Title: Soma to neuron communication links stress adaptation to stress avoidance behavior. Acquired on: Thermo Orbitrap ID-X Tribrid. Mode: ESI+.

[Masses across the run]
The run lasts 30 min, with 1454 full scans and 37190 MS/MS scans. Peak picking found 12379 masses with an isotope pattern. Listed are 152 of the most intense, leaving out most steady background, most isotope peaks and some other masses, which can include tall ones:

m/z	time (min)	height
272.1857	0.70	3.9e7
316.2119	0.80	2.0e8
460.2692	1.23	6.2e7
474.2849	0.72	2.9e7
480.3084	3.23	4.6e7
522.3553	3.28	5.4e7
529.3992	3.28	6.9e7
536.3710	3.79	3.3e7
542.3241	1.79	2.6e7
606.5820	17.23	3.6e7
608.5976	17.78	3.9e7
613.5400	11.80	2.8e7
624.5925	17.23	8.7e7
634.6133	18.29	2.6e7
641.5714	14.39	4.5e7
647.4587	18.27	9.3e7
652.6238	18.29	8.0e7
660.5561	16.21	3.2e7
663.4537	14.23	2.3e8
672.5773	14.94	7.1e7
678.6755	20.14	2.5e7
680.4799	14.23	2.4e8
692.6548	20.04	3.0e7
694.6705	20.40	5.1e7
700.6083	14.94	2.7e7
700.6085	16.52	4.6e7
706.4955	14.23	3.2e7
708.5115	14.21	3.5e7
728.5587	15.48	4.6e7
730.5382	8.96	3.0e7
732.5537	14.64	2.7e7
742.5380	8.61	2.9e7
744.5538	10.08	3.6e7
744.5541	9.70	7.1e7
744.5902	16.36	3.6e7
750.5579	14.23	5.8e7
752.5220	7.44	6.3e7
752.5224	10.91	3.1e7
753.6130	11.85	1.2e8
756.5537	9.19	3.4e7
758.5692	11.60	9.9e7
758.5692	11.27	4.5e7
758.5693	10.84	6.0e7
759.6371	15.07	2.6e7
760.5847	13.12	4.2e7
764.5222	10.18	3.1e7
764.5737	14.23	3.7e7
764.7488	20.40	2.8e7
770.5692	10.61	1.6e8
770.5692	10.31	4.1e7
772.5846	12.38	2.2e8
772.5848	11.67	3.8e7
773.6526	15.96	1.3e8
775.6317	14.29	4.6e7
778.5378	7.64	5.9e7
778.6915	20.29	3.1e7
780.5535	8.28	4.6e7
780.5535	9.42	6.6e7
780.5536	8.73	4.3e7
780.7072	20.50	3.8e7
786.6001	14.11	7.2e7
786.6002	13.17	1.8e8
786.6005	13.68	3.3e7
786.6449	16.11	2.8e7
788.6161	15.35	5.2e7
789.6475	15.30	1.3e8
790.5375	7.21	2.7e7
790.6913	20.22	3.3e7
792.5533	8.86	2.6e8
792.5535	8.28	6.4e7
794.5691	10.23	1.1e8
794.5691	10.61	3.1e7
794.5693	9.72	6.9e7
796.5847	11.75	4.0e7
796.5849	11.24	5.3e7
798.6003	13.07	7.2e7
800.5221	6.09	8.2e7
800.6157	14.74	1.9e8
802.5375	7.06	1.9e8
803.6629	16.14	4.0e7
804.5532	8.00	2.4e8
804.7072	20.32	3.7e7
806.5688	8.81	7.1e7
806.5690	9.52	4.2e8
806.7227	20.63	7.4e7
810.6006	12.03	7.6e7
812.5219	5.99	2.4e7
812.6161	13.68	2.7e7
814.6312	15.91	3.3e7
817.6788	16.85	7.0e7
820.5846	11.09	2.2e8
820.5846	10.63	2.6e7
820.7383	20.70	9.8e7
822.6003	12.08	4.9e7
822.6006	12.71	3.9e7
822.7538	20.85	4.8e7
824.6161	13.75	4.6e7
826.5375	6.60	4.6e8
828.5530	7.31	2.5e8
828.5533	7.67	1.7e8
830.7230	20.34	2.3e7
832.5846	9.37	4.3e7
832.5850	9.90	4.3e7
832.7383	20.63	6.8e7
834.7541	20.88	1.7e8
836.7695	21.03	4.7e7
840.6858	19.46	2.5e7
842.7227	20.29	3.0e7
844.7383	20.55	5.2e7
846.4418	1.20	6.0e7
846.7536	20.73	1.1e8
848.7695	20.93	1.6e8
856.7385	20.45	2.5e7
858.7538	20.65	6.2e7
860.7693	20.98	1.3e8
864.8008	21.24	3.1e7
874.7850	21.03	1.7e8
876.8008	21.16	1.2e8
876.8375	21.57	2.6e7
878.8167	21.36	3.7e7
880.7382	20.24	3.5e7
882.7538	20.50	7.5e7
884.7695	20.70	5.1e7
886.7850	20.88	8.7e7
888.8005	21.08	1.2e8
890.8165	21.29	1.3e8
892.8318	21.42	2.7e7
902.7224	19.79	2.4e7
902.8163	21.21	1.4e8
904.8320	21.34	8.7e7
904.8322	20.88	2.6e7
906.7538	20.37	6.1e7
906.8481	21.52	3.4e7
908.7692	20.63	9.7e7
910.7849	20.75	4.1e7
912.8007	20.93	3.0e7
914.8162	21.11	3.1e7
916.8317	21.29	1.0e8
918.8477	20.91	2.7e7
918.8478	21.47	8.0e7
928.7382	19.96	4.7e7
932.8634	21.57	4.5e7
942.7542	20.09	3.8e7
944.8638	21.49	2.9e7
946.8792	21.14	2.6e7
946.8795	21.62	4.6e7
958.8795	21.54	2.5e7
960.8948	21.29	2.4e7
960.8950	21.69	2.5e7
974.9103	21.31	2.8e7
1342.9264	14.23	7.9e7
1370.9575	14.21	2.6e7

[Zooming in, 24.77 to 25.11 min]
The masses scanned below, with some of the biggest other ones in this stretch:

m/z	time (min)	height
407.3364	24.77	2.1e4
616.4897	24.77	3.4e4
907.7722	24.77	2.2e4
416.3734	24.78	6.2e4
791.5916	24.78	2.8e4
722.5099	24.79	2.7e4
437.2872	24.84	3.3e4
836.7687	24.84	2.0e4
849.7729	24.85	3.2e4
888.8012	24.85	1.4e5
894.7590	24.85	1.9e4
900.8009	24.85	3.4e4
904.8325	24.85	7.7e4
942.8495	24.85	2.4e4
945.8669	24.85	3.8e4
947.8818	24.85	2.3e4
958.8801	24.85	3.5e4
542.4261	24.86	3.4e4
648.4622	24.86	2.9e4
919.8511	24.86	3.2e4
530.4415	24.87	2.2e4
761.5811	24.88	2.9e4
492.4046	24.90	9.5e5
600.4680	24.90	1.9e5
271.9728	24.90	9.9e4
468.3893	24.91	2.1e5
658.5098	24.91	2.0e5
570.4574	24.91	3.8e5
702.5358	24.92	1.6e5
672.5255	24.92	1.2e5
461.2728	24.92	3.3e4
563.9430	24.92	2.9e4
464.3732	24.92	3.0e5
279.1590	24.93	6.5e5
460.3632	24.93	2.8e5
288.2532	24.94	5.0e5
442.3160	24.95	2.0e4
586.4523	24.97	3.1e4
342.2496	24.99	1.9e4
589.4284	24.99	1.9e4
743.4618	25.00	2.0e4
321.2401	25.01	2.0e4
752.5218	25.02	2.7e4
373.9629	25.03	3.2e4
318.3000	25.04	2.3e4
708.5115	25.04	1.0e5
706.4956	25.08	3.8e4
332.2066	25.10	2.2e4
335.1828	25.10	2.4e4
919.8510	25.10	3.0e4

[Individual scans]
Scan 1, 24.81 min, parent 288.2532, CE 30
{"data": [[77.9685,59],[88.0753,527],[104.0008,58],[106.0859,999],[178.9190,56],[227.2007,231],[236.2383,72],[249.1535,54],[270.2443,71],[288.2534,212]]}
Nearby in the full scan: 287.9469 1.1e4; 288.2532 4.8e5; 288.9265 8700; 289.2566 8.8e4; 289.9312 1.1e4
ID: Lauryl diethanolamide, CCCCCCCCCCCC(=O)N(CCO)CCO or a close isomer (C16H33NO3, [M+H]+). (p = 0.98).
Ranked candidates for C16H33NO3 [M+H]+: Lauryl diethanolamide, CCCCCCCCCCCC(=O)N(CCO)CCO 0.16 | other 0.84
Peaks: 88.0753: C4H10NO+ | 106.0859: C4H12NO2+ | 227.2007: C14H27O2+ | 288.2534: C16H34NO3+ precursor

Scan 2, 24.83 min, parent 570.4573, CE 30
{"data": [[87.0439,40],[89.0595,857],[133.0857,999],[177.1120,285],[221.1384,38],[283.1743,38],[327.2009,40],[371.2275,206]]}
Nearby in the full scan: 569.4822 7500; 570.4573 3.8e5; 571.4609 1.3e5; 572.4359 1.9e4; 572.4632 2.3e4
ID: Ion C29H64NO9+, likely [M+NH4]+ of C29H60O9; structure open. (p = 0.96).
Ranked candidates for C29H60O9 [M+NH4]+: CCCCCCCCCCCC(C)OCCOCCOCCOCCOCCOCCOCCOCCO 0.26 | CCCCCCCCCCCCCOCCOCCOCCOCCOCCOCCOCCOCCO 0.14 | CCCCCCCCCCC(CC)OCCOCCOCCOCCOCCOCCOCCOCCO (in silico) 0.04 | CCCCCCC(CCCCCC)OCCOCCOCCOCCOCCOCCOCCOCCO (in silico) 0.03 | other 0.53
Peaks: 89.0595: C4H9O2+ | 133.0857: C6H13O3+ | 177.1120: C8H17O4+ | 327.2009: C14H31O8+ | 371.2275: C16H35O9+

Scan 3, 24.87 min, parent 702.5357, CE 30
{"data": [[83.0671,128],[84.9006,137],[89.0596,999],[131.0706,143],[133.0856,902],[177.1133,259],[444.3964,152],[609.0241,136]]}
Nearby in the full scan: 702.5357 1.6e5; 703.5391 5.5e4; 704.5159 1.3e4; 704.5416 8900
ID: Best ion formula, uncertain: C35H76NO12+. (p = 0.58).
Ranked candidates for C35H72O12 [M+NH4]+: CCCCCCCCCCCCCOCCOCCOCCOCCOCCOCCOCCOCCOCCOCCOCCO 0.41 | other 0.59
Peaks: 89.0596: C4H9O2+ | 131.0706: C6H11O3+ | 133.0856: C6H13O3+

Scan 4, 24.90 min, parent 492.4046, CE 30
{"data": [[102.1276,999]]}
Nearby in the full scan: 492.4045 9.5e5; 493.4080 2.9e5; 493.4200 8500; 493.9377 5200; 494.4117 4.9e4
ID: Best ion formula, uncertain: C30H54NO4+. (p = 0.70).
Peaks: 102.1276: C6H16N+

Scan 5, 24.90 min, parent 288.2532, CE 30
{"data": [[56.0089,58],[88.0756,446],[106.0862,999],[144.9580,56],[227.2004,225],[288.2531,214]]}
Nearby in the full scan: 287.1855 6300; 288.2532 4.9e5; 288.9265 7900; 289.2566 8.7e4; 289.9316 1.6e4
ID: Lauryl diethanolamide, CCCCCCCCCCCC(=O)N(CCO)CCO or a close isomer (C16H33NO3, [M+H]+). (p = 0.99).
Ranked candidates for C16H33NO3 [M+H]+: Lauryl diethanolamide, CCCCCCCCCCCC(=O)N(CCO)CCO 0.16 | other 0.84
Peaks: 88.0756: C4H10NO+ | 106.0862: C4H12NO2+ | 227.2004: C14H27O2+ | 288.2531: C16H34NO3+ precursor

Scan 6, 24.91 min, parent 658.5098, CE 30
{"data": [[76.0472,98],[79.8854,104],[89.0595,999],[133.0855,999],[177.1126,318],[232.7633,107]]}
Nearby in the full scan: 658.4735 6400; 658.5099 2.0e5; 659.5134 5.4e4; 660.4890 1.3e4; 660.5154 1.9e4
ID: Ion C33H72NO11+, likely [M+NH4]+ of C33H68O11; structure open. (p = 0.77).
Ranked candidates for C33H68O11 [M+NH4]+: C13-Alcohol-10-ethoxylate, CCCCCCCCCCCCCOCCOCCOCCOCCOCCOCCOCCOCCOCCOCCO 0.23 | CCCCCCCCCCCC(C)OCCOCCOCCOCCOCCOCCOCCOCCOCCOCCO 0.20 | CC(C)CCCCCCCCCCOCCOCCOCCOCCOCCOCCOCCOCCOCCOCCO 0.05 | other 0.52
Peaks: 89.0595: C4H9O2+ | 133.0855: C6H13O3+ | 177.1126: C8H17O4+

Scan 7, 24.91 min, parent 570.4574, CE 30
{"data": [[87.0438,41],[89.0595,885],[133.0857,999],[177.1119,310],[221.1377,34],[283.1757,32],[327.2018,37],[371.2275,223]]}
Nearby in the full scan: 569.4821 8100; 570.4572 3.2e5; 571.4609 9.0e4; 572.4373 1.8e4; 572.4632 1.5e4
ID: Ion C29H64NO9+, likely [M+NH4]+ of C29H60O9; structure open. (p = 0.96).
Ranked candidates for C29H60O9 [M+NH4]+: CCCCCCCCCCCC(C)OCCOCCOCCOCCOCCOCCOCCOCCO 0.26 | CCCCCCCCCCCCCOCCOCCOCCOCCOCCOCCOCCOCCO 0.14 | CCCCCCCCCCC(CC)OCCOCCOCCOCCOCCOCCOCCOCCO (in silico) 0.04 | CCCCCCC(CCCCCC)OCCOCCOCCOCCOCCOCCOCCOCCO (in silico) 0.03 | other 0.53
Peaks: 87.0438: C4H7O2+ | 89.0595: C4H9O2+ | 133.0857: C6H13O3+ | 177.1119: C8H17O4+ | 371.2275: C16H35O9+

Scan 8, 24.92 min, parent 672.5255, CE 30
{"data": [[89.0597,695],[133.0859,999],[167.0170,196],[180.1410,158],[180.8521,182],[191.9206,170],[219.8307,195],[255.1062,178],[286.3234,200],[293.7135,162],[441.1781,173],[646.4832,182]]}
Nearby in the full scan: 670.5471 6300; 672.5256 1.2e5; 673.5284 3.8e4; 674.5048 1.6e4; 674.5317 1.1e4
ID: Best ion formula, uncertain: C34H74NO11+. (p = 0.58).
Ranked candidates for C34H70O11 [M+NH4]+: CCCCCCCCCCCCCCOCCOCCOCCOCCOCCOCCOCCOCCOCCOCCO 0.17 | other 0.83
Peaks: 89.0597: C4H9O2+ | 133.0859: C6H13O3+ | 255.1062: C9H19O8+

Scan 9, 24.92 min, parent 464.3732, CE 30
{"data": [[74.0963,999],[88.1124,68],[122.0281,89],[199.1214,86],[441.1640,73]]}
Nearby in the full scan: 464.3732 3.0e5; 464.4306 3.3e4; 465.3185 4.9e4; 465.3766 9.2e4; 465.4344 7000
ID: Ion formula C28H50NO4+; adduct and structure open. (p = 0.93).
Peaks: 74.0963: C4H12N+ | 88.1124: C5H14N+

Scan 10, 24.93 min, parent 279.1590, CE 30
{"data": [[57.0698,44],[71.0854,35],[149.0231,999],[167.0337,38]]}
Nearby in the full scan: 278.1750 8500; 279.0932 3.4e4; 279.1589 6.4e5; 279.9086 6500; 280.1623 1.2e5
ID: Tentatively MEHP, CCCCC(CC)COC(=O)c1ccccc1C(=O)O (C16H22O4, [M+H]+). (p = 0.66).
Ranked candidates for C16H22O4 [M+H]+: MEHP, CCCCC(CC)COC(=O)c1ccccc1C(=O)O 0.66 | Octyl hydrogen phthalate, CCCCCCCCOC(=O)c1ccccc1C(=O)O 0.04 | other 0.30
Peaks: 57.0698: C4H9+ | 149.0231: C8H5O3+

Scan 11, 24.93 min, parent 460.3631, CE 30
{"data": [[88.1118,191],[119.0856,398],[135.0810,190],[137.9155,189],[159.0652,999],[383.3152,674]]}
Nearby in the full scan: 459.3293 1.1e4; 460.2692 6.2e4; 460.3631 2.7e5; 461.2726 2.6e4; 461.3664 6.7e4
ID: Best ion formula, uncertain: C25H50NO6+.
Peaks: 119.0856: C9H11+ | 135.0810: C9H11O+ | 159.0652: C7H11O4+ | 383.3152: C23H43O4+

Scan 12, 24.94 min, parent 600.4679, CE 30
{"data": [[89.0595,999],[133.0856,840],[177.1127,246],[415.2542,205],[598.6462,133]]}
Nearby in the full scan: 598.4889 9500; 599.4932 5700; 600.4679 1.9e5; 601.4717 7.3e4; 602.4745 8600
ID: [M+NH4]+ of C30H62O10; probably Polidocanol, CCCCCCCCCCCCOCCOCCOCCOCCOCCOCCOCCOCCOCCO or a near isomer. (p = 0.72). Likely class: Organooxygen compounds.
Peaks: 89.0595: C4H9O2+ | 133.0856: C6H13O3+ | 177.1127: C8H17O4+ | 415.2542: C18H39O10+

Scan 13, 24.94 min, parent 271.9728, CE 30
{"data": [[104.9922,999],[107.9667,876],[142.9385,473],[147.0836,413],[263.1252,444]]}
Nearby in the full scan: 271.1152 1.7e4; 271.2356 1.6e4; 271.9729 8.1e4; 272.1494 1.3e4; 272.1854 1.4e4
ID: Probably not a sample metabolite as such: salt cluster ion, C4H6NO7Na4+. This scan alone may not settle the call. (p = 0.93)

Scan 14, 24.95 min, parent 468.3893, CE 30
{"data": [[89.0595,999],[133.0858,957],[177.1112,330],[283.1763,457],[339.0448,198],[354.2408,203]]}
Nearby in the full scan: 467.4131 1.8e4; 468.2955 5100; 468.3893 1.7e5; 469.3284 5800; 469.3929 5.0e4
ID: Ion C24H54NO7+, likely [M+NH4]+ of C24H50O7; structure open. (p = 0.88).
Ranked candidates for C24H50O7 [M+NH4]+: Hexaethylene glycol monododecyl ether, CCCCCCCCCCCCOCCOCCOCCOCCOCCOCCO 0.15 | CCCCCCCCCCC(C)OCCOCCOCCOCCOCCOCCO (in silico) 0.05 | CCCCCCCC(CCCC)OCCOCCOCCOCCOCCOCCO 0.04 | other 0.76

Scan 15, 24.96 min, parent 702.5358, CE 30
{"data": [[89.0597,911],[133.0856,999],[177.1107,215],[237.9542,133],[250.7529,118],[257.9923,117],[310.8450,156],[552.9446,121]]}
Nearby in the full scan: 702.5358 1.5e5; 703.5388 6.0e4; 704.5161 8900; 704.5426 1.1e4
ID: Best ion formula, uncertain: C35H76NO12+. This scan alone may not settle the call. (p = 0.70).
Peaks: 89.0597: C4H9O2+ | 133.0856: C6H13O3+

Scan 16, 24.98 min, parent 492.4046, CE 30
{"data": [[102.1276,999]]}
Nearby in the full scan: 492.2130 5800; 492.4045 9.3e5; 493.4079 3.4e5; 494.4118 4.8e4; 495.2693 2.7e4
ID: Best ion formula, uncertain: C30H54NO4+. (p = 0.73).
Peaks: 102.1276: C6H16N+

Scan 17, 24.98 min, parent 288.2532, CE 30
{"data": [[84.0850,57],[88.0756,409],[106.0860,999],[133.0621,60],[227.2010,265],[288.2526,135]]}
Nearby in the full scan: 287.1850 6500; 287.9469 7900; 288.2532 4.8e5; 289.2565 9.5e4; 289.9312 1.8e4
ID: Lauryl diethanolamide, CCCCCCCCCCCC(=O)N(CCO)CCO or a close isomer (C16H33NO3, [M+H]+). (p = 0.99). Likely class: Fatty Acyls.
Ranked candidates for C16H33NO3 [M+H]+: Lauryl diethanolamide, CCCCCCCCCCCC(=O)N(CCO)CCO 0.16 | other 0.84
Peaks: 88.0756: C4H10NO+ | 106.0860: C4H12NO2+ | 227.2010: C14H27O2+ | 288.2526: C16H34NO3+ precursor

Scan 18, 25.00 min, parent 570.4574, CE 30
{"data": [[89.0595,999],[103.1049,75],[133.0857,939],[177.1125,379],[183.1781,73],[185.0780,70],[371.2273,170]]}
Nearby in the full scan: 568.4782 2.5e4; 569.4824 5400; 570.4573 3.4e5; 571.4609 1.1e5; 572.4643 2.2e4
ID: Ion C29H64NO9+, likely [M+NH4]+ of C29H60O9; structure open. (p = 0.95).
Ranked candidates for C29H60O9 [M+NH4]+: CCCCCCCCCCCC(C)OCCOCCOCCOCCOCCOCCOCCOCCO 0.26 | CCCCCCCCCCCCCOCCOCCOCCOCCOCCOCCOCCOCCO 0.14 | CCCCCCCCCCC(CC)OCCOCCOCCOCCOCCOCCOCCOCCO (in silico) 0.04 | CCCCCCC(CCCCCC)OCCOCCOCCOCCOCCOCCOCCOCCO (in silico) 0.03 | other 0.53
Peaks: 89.0595: C4H9O2+ | 133.0857: C6H13O3+ | 177.1125: C8H17O4+ | 371.2273: C16H35O9+

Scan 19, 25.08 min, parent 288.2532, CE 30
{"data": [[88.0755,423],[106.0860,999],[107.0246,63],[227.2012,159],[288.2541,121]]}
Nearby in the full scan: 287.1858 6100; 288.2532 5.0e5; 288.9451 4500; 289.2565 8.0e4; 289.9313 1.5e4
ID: Lauryl diethanolamide, CCCCCCCCCCCC(=O)N(CCO)CCO or a close isomer (C16H33NO3, [M+H]+). (p = 0.99). Likely class: Fatty Acyls.
Ranked candidates for C16H33NO3 [M+H]+: Lauryl diethanolamide, CCCCCCCCCCCC(=O)N(CCO)CCO 0.16 | other 0.84
Peaks: 88.0755: C4H10NO+ | 106.0860: C4H12NO2+ | 227.2012: C14H27O2+ | 288.2541: C16H34NO3+ precursor

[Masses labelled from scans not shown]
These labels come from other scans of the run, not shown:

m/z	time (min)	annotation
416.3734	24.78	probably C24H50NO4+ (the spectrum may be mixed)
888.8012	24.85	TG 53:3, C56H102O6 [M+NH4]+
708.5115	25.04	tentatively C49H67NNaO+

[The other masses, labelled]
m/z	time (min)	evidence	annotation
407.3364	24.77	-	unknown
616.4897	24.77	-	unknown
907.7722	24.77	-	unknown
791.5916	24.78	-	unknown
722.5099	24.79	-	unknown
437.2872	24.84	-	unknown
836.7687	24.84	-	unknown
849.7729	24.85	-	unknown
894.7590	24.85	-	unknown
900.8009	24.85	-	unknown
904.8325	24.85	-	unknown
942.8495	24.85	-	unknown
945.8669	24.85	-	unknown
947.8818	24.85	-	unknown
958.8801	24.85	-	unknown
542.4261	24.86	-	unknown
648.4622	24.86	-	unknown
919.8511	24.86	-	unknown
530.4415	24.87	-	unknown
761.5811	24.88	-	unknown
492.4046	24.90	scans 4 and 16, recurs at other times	tentatively C30H54NO4+ (perhaps background, or a peak's tail)
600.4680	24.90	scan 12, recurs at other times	likely Polidocanol or an isomer, C30H62O10 [M+NH4]+, usually a lab contaminant (perhaps background, or a peak's tail)
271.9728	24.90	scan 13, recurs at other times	probably a salt cluster ion (perhaps background, or a peak's tail)
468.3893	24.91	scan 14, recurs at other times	probably C24H50O7 [M+NH4]+ (perhaps background, or a peak's tail)
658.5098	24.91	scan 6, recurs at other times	probably C33H68O11 [M+NH4]+ (perhaps background, or a peak's tail)
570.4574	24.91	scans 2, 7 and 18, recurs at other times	probably C29H60O9 [M+NH4]+ (perhaps background, or a peak's tail)
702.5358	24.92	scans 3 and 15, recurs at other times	tentatively C35H76NO12+ (perhaps background, or a peak's tail)
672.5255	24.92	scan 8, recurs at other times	tentatively C34H74NO11+ (perhaps background, or a peak's tail)
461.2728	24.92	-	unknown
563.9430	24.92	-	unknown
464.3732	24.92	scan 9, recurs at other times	C28H50NO4+ (perhaps background, or a peak's tail)
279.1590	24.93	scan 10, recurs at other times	tentatively MEHP, C16H22O4 [M+H]+, usually a lab contaminant (perhaps background, or a peak's tail)
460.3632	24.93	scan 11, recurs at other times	tentatively C25H50NO6+ (perhaps background, or a peak's tail)
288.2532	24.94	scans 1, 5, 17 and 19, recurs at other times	Lauryl diethanolamide or an isomer, C16H33NO3 [M+H]+, usually a lab contaminant (perhaps background, or a peak's tail)
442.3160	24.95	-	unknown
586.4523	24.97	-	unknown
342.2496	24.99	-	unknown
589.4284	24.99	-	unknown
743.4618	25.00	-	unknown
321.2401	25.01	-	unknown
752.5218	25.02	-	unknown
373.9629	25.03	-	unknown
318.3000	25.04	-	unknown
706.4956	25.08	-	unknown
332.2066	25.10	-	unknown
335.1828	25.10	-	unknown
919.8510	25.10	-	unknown